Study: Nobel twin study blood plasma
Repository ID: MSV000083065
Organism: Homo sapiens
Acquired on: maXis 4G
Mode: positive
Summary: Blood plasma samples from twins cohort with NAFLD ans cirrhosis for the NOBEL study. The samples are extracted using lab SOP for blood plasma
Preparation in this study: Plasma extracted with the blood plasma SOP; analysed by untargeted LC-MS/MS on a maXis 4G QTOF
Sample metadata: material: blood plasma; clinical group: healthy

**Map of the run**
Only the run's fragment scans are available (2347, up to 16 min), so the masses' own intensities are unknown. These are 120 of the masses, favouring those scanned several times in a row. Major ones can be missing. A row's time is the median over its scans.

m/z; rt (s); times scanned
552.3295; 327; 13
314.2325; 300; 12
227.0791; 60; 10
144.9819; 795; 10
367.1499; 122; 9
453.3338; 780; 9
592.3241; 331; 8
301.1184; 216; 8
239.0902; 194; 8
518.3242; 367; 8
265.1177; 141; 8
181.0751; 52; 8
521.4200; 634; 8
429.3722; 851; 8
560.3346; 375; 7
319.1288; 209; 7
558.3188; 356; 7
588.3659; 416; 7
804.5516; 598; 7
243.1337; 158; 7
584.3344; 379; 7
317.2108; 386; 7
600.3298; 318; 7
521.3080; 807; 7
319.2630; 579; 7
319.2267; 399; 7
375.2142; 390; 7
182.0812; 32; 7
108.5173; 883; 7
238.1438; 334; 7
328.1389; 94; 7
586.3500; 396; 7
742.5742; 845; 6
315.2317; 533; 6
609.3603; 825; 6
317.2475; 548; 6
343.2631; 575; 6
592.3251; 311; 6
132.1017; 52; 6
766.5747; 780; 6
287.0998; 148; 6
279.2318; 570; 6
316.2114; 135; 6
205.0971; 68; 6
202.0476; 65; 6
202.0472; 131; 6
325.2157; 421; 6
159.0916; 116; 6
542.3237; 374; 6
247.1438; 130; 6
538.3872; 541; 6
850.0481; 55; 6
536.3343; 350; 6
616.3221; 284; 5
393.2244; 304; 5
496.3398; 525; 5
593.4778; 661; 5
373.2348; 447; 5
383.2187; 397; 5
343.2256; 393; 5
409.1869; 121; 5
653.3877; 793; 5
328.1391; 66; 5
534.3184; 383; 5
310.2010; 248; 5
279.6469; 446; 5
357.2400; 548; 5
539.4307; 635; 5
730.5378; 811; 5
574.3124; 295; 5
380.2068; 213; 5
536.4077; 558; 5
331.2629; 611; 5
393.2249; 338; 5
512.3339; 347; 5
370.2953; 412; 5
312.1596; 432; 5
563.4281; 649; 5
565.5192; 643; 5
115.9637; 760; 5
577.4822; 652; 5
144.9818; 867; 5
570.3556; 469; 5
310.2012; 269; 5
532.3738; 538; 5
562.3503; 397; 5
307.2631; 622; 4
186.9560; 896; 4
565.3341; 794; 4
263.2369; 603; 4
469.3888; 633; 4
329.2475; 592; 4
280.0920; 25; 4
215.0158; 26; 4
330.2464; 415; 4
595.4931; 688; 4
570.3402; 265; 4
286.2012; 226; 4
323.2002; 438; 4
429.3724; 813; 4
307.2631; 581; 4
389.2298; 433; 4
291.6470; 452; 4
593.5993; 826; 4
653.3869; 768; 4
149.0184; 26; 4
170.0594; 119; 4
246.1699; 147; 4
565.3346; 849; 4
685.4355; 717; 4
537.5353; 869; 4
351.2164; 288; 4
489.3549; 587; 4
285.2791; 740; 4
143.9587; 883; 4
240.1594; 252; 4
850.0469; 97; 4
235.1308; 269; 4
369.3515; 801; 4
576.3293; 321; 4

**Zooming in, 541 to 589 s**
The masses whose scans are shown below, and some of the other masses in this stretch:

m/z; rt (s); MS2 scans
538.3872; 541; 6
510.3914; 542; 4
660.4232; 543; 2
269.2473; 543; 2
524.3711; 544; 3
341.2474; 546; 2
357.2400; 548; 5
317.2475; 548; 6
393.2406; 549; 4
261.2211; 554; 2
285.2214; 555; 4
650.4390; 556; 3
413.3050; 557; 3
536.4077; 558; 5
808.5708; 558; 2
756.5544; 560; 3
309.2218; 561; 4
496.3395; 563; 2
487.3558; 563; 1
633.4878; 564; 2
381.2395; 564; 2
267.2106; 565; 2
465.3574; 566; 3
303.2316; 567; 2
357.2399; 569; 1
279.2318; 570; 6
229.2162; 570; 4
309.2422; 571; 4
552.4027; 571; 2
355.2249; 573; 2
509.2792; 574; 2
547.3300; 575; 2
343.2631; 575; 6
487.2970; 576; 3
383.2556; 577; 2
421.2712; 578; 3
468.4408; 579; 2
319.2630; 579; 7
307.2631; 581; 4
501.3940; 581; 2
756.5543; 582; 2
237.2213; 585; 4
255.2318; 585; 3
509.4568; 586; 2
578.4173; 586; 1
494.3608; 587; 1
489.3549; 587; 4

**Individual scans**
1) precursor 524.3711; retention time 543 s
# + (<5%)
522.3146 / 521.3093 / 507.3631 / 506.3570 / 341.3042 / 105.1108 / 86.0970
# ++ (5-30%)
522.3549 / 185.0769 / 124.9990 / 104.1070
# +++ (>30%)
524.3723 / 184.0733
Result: LPC 18:0, C26H54NO7P, [M+H]+; lysophosphatidylcholine by its class-specific fragments.
Fragment ions: 104.1070: C5H14NO+; 124.9990: C2H6O4P+; 184.0733: C5H15NO4P+; 524.3723: C26H55NO7P+ precursor

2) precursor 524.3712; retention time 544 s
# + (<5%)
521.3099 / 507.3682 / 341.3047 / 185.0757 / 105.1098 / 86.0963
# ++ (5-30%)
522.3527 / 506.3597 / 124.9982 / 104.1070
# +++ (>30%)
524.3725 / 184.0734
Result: [M+H]+ of LPC 18:0, C26H54NO7P (rule-based lipid annotation).
Fragment ions: 86.0963: C5H12N+; 104.1070: C5H14NO+; 184.0734: C5H15NO4P+; 506.3597: C26H53NO6P+ (H2O lost); 524.3725: C26H55NO7P+ precursor

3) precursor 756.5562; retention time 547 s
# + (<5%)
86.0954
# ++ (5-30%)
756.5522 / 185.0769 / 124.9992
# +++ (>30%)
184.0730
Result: Fragments are those of a phosphatidylcholine. Mass fits PC 34:3, C42H78NO8P, as [M+H]+. Only the total of carbons and double bonds is known.
Fragment ions: 124.9992: C2H6O4P+; 184.0730: C5H15NO4P+; 756.5522: C42H79NO8P+ precursor

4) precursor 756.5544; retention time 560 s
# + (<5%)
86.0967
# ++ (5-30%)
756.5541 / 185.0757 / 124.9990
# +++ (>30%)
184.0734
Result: Fragments are those of a phosphatidylcholine. Mass fits PC 34:3, C42H78NO8P, as [M+H]+.
Fragment ions: 124.9990: C2H6O4P+; 184.0734: C5H15NO4P+; 756.5541: C42H79NO8P+ precursor

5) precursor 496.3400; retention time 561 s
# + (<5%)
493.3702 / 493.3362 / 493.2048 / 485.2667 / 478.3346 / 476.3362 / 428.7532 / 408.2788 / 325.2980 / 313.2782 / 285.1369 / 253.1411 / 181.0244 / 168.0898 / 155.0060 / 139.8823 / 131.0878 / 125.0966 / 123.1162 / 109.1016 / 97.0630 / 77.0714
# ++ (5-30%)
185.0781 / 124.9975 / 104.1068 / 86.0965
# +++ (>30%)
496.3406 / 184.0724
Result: LPC 16:0, C24H50NO7P, [M+H]+; lysophosphatidylcholine by its class-specific fragments. The spectrum gives chain length, not branching or attachment site.
Fragment ions: 86.0965: C5H12N+; 104.1068: C5H14NO+; 184.0724: C5H15NO4P+; 496.3406: C24H51NO7P+ precursor

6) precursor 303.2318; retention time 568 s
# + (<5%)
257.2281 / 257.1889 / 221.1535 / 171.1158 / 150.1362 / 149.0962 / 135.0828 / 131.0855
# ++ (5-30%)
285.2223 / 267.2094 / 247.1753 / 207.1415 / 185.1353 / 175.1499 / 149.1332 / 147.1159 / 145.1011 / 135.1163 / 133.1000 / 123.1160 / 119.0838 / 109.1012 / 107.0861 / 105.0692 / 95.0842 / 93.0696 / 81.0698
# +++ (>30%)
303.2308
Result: The ion is C20H31O2+.
Fragment ions: 81.0698: C6H9+; 93.0696: C7H9+; 105.0692: C8H9+; 107.0861: C8H11+; 109.1012: C8H13+; 123.1160: C9H15+; 131.0855: C10H11+; 133.1000: C10H13+; 135.1163: C10H15+; 145.1011: C11H13+; 147.1159: C11H15+; 149.0962: C10H13O+; 171.1158: C13H15+; 221.1535: C14H21O2+ (C6H10 lost); 257.1889: C18H25O+ (C2H6O lost); 267.2094: C20H27+ (2 H2O lost); 303.2308: C20H31O2+ precursor

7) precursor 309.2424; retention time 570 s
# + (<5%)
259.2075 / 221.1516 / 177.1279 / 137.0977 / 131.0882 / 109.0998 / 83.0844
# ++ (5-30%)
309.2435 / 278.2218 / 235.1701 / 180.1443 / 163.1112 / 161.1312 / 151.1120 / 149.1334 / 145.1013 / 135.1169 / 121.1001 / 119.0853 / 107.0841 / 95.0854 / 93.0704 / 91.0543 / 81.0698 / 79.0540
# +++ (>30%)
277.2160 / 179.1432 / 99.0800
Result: The ion is C19H33O3+. Likely class: Fatty Acyls.
Fragment ions: 79.0540: C6H7+; 81.0698: C6H9+; 83.0844: C6H11+; 91.0543: C7H7+; 93.0704: C7H9+; 95.0854: C7H11+; 99.0800: C6H11O+; 119.0853: C9H11+; 121.1001: C9H13+; 135.1169: C10H15+; 145.1013: C11H13+; 151.1120: C10H15O+; 161.1312: C12H17+; 163.1112: C11H15O+; 177.1279: C12H17O+; 179.1432: C12H19O+; 277.2160: C18H29O2+ (CH4O lost); 309.2435: C19H33O3+ precursor

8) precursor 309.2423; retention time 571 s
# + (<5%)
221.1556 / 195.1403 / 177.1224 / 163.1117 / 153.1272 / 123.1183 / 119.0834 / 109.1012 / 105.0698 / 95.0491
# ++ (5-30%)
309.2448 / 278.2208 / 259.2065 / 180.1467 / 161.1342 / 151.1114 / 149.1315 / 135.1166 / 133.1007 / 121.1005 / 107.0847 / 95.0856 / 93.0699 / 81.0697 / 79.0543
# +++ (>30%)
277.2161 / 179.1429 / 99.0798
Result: The ion is C19H33O3+. Likely class: Fatty Acyls.
Fragment ions: 79.0543: C6H7+; 81.0697: C6H9+; 93.0699: C7H9+; 95.0491: C6H7O+; 95.0856: C7H11+; 99.0798: C6H11O+; 107.0847: C8H11+; 121.1005: C9H13+; 133.1007: C10H13+; 135.1166: C10H15+; 149.1315: C11H17+; 151.1114: C10H15O+; 153.1272: C10H17O+; 163.1117: C11H15O+; 179.1429: C12H19O+; 277.2161: C18H29O2+ (CH4O lost); 309.2448: C19H33O3+ precursor

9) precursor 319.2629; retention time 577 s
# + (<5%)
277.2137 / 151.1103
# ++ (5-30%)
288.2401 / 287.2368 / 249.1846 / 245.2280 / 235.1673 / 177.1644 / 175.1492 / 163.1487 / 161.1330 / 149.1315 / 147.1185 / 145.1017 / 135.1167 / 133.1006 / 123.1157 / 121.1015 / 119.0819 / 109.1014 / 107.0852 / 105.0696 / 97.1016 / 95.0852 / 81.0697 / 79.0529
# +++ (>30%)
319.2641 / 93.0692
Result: The ion is C21H35O2+.
Fragment ions: 81.0697: C6H9+; 93.0692: C7H9+; 95.0852: C7H11+; 97.1016: C7H13+; 105.0696: C8H9+; 107.0852: C8H11+; 109.1014: C8H13+; 121.1015: C9H13+; 123.1157: C9H15+; 133.1006: C10H13+; 135.1167: C10H15+; 145.1017: C11H13+; 149.1315: C11H17+; 161.1330: C12H17+; 163.1487: C12H19+; 249.1846: C16H25O2+ (C5H10 lost); 287.2368: C20H31O+ (CH4O lost); 319.2641: C21H35O2+ precursor

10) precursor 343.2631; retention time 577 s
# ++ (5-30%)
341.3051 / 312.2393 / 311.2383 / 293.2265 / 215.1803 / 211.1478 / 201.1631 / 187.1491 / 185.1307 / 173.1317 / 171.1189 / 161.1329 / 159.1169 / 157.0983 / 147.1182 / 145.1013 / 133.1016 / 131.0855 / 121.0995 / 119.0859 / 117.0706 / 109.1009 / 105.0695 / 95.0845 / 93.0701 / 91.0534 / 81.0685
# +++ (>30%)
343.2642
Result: The ion is C23H35O2+.
Fragment ions: 91.0534: C7H7+; 93.0701: C7H9+; 95.0845: C7H11+; 105.0695: C8H9+; 109.1009: C8H13+; 119.0859: C9H11+; 131.0855: C10H11+; 133.1016: C10H13+; 145.1013: C11H13+; 159.1169: C12H15+; 161.1329: C12H17+; 173.1317: C13H17+; 201.1631: C15H21+; 211.1478: C16H19+; 293.2265: C22H29+; 343.2642: C23H35O2+ precursor

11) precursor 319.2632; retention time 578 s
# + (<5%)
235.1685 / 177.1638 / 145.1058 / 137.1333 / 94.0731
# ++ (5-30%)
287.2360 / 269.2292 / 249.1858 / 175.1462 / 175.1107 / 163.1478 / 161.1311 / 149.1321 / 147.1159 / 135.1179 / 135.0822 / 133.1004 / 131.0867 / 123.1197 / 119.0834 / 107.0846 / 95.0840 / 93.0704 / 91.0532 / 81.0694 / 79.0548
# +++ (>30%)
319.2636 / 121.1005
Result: The ion is C21H35O2+.
Fragment ions: 79.0548: C6H7+; 81.0694: C6H9+; 91.0532: C7H7+; 93.0704: C7H9+; 107.0846: C8H11+; 121.1005: C9H13+; 133.1004: C10H13+; 147.1159: C11H15+; 149.1321: C11H17+; 161.1311: C12H17+; 163.1478: C12H19+; 175.1107: C12H15O+; 177.1638: C13H21+; 235.1685: C15H23O2+ (C6H12 lost); 287.2360: C20H31O+ (CH4O lost); 319.2636: C21H35O2+ precursor

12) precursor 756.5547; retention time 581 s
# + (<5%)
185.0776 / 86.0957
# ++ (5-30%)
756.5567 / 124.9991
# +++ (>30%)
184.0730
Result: C42H79NO8P+; most likely C42H78NO8P as [M+H]+. No structure assigned. Likely class: Glycerophospholipids.
Fragment ions: 124.9991: C2H6O4P+; 184.0730: C5H15NO4P+; 756.5567: C42H79NO8P+ precursor

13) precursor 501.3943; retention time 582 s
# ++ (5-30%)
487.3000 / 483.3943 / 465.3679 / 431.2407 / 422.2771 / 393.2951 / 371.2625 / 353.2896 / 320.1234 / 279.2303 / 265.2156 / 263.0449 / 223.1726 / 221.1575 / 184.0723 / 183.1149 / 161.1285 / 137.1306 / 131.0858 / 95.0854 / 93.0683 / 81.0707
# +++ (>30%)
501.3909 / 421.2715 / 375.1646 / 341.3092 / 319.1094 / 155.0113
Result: Ion formula probably C32H53O4+. This scan alone may not settle the call. Some main peaks are unassigned, so the spectrum may be mixed.

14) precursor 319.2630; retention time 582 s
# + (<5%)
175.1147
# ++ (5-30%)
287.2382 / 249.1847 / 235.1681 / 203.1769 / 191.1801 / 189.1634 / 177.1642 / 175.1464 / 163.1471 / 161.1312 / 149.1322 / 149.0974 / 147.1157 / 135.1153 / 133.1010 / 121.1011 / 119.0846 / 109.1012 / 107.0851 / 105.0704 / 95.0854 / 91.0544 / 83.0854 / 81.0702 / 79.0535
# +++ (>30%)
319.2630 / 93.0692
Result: The ion is C21H35O2+.
Fragment ions: 79.0535: C6H7+; 81.0702: C6H9+; 83.0854: C6H11+; 91.0544: C7H7+; 93.0692: C7H9+; 95.0854: C7H11+; 105.0704: C8H9+; 107.0851: C8H11+; 109.1012: C8H13+; 119.0846: C9H11+; 121.1011: C9H13+; 133.1010: C10H13+; 147.1157: C11H15+; 149.1322: C11H17+; 161.1312: C12H17+; 163.1471: C12H19+; 177.1642: C13H21+; 189.1634: C14H21+; 235.1681: C15H23O2+ (C6H12 lost); 249.1847: C16H25O2+ (C5H10 lost); 319.2630: C21H35O2+ precursor

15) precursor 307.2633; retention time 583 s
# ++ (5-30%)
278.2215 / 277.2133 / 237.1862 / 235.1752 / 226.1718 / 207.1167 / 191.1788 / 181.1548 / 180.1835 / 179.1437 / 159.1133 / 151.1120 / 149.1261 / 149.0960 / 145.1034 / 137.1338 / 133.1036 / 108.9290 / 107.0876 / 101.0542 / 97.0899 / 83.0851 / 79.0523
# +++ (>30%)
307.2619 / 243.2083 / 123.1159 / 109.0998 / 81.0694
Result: The ion is C20H35O2+.

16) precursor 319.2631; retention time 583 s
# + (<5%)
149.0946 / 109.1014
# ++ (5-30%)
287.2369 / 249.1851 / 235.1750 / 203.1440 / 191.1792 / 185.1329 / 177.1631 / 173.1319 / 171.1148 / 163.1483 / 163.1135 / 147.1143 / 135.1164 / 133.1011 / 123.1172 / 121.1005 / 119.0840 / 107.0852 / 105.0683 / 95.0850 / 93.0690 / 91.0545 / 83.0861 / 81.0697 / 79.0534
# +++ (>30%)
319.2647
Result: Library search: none. No formula scored well. Losses from the precursor: CH4O to 287.2369. Fragments with one fitting formula: 173.1319 C13H17+, 163.1483 C12H19+, 135.1164 C10H15+, 133.1011 C10H13+, 121.1005 C9H13+, 109.1014 C8H13+, 107.0852 C8H11+, 95.0850 C7H11+, 91.0545 C7H7+, 81.0697 C6H9+.

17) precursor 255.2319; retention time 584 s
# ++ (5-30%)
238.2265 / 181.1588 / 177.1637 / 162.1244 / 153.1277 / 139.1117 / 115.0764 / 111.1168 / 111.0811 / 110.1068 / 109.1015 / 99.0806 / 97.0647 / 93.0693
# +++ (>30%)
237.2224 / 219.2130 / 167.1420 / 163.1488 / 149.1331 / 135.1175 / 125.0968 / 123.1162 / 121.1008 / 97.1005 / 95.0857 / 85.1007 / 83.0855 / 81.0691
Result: The ion is C16H31O2+.
Fragment ions: 81.0691: C6H9+; 83.0855: C6H11+; 85.1007: C6H13+; 93.0693: C7H9+; 95.0857: C7H11+; 97.0647: C6H9O+; 97.1005: C7H13+; 99.0806: C6H11O+; 109.1015: C8H13+; 111.0811: C7H11O+; 111.1168: C8H15+; 121.1008: C9H13+; 123.1162: C9H15+; 125.0968: C8H13O+; 139.1117: C9H15O+; 153.1277: C10H17O+; 167.1420: C11H19O+ (C5H12O lost); 177.1637: C13H21+; 181.1588: C12H21O+ (C4H10O lost)

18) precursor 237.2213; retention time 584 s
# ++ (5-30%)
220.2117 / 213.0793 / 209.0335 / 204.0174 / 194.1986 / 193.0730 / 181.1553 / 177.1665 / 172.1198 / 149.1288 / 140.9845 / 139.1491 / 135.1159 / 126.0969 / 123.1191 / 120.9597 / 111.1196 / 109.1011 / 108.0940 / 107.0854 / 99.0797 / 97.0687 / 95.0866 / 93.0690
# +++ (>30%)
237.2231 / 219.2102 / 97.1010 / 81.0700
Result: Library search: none. Ranked ion formulas (unconfirmed): C16H29O+, score 0.96. Under C16H29O+: fragments: 219.2102 C16H27+, 135.1159 C10H15+, 109.1011 C8H13+, 107.0854 C8H11+, 99.0797 C6H11O+, 97.1010 C7H13+, 93.0690 C7H9+, 81.0700 C6H9+. Losses from the precursor: H2O to 219.2102.

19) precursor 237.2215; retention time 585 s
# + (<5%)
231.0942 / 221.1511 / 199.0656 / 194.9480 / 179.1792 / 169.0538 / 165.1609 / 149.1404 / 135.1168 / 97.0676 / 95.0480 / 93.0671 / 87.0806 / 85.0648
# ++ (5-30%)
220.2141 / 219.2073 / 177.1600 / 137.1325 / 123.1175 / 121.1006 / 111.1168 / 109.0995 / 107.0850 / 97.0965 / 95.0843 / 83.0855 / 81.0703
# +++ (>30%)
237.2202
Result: The ion is C16H29O+.
Possible structures for C16H28O [M+H]+ (probability): Ambroxide, CC1(C)CCCC2(C)C1CCC1(C)OCCC12 0.25; not listed 0.75
Fragment ions: 81.0703: C6H9+; 83.0855: C6H11+; 85.0648: C5H9O+; 87.0806: C5H11O+; 95.0480: C6H7O+; 95.0843: C7H11+; 107.0850: C8H11+; 111.1168: C8H15+; 121.1006: C9H13+; 123.1175: C9H15+; 135.1168: C10H15+; 137.1325: C10H17+; 179.1792: C13H23+ (C3H6O lost); 237.2202: C16H29O+ precursor

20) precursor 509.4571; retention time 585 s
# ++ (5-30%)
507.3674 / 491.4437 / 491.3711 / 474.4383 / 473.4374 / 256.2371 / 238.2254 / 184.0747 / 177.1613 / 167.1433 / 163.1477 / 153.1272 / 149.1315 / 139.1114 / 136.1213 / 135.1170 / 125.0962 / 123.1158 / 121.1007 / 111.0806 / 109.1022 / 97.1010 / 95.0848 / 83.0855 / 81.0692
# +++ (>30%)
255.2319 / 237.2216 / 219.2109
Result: The ion is C32H61O4+.
Fragment ions: 81.0692: C6H9+; 83.0855: C6H11+; 95.0848: C7H11+; 97.1010: C7H13+; 111.0806: C7H11O+; 121.1007: C9H13+; 123.1158: C9H15+; 125.0962: C8H13O+; 135.1170: C10H15+; 139.1114: C9H15O+; 149.1315: C11H17+; 153.1272: C10H17O+; 163.1477: C12H19+; 167.1433: C11H19O+; 219.2109: C16H27+; 237.2216: C16H29O+; 255.2319: C16H31O2+; 491.4437: C32H59O3+ (H2O lost)

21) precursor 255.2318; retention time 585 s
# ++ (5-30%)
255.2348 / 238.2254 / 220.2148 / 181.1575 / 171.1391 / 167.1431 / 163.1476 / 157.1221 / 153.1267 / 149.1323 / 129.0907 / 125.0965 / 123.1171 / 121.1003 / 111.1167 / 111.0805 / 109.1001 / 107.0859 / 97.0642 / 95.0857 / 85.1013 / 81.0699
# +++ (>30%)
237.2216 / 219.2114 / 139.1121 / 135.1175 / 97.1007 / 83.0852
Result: The ion is C16H31O2+. Likely class: Fatty Acyls.
Fragment ions: 81.0699: C6H9+; 83.0852: C6H11+; 85.1013: C6H13+; 95.0857: C7H11+; 97.0642: C6H9O+; 97.1007: C7H13+; 107.0859: C8H11+; 109.1001: C8H13+; 111.0805: C7H11O+; 111.1167: C8H15+; 121.1003: C9H13+; 123.1171: C9H15+; 125.0965: C8H13O+; 129.0907: C7H13O2+; 135.1175: C10H15+; 139.1121: C9H15O+; 153.1267: C10H17O+; 157.1221: C9H17O2+ (C7H14 lost); 167.1431: C11H19O+ (C5H12O lost); 181.1575: C12H21O+ (C4H10O lost); 237.2216: C16H29O+ (H2O lost)

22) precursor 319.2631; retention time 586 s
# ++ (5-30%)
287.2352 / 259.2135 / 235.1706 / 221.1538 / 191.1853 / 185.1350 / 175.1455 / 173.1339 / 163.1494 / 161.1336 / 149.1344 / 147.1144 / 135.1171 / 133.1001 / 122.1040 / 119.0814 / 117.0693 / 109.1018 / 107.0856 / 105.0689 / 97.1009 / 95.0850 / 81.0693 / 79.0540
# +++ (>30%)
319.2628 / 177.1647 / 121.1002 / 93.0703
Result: The ion is C21H35O2+.
Fragment ions: 79.0540: C6H7+; 81.0693: C6H9+; 93.0703: C7H9+; 95.0850: C7H11+; 97.1009: C7H13+; 105.0689: C8H9+; 107.0856: C8H11+; 109.1018: C8H13+; 117.0693: C9H9+; 121.1002: C9H13+; 133.1001: C10H13+; 135.1171: C10H15+; 221.1538: C14H21O2+ (C7H14 lost); 287.2352: C20H31O+ (CH4O lost); 319.2628: C21H35O2+ precursor

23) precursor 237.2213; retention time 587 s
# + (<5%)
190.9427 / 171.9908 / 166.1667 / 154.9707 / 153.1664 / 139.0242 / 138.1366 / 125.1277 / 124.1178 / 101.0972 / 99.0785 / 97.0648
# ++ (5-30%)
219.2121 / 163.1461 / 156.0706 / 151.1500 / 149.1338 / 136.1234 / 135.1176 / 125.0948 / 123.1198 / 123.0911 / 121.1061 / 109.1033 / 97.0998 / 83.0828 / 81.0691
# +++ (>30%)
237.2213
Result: The ion is C16H29O+.

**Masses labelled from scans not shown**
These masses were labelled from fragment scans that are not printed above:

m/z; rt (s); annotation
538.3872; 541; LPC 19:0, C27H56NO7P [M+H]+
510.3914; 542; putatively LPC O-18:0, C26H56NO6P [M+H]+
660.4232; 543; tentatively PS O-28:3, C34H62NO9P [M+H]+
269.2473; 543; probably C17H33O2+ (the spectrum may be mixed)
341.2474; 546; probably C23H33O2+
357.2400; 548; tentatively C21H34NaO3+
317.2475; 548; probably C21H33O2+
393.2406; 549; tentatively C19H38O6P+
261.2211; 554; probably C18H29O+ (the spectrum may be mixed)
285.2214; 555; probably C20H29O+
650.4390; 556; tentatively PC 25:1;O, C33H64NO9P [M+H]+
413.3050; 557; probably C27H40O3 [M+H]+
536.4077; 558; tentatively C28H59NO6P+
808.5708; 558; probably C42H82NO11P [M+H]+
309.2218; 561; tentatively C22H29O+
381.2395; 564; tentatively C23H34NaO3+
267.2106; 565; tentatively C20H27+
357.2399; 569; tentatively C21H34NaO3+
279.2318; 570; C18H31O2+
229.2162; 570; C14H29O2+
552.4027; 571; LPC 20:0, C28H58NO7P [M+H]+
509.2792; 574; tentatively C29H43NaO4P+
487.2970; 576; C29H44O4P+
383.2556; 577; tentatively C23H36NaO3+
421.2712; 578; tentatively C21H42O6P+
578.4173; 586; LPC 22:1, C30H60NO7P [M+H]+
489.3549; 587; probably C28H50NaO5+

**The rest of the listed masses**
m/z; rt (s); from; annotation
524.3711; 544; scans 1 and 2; LPC 18:0, C26H54NO7P [M+H]+
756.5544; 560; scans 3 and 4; PC 34:3, C42H78NO8P [M+H]+
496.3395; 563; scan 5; LPC 16:0, C24H50NO7P [M+H]+
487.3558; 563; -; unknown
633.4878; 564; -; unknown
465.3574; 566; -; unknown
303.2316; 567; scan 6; C20H31O2+
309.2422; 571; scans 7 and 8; C19H33O3+
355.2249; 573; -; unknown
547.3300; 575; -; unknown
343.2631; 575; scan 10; C23H35O2+
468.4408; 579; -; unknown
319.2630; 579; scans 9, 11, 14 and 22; C21H35O2+
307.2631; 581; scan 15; probably C20H35O2+
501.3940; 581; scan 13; tentatively C32H53O4+ (the spectrum may be mixed)
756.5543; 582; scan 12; probably C42H78NO8P [M+H]+
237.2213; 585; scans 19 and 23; C16H29O+
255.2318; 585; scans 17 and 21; C16H31O2+
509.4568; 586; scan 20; C32H61O4+
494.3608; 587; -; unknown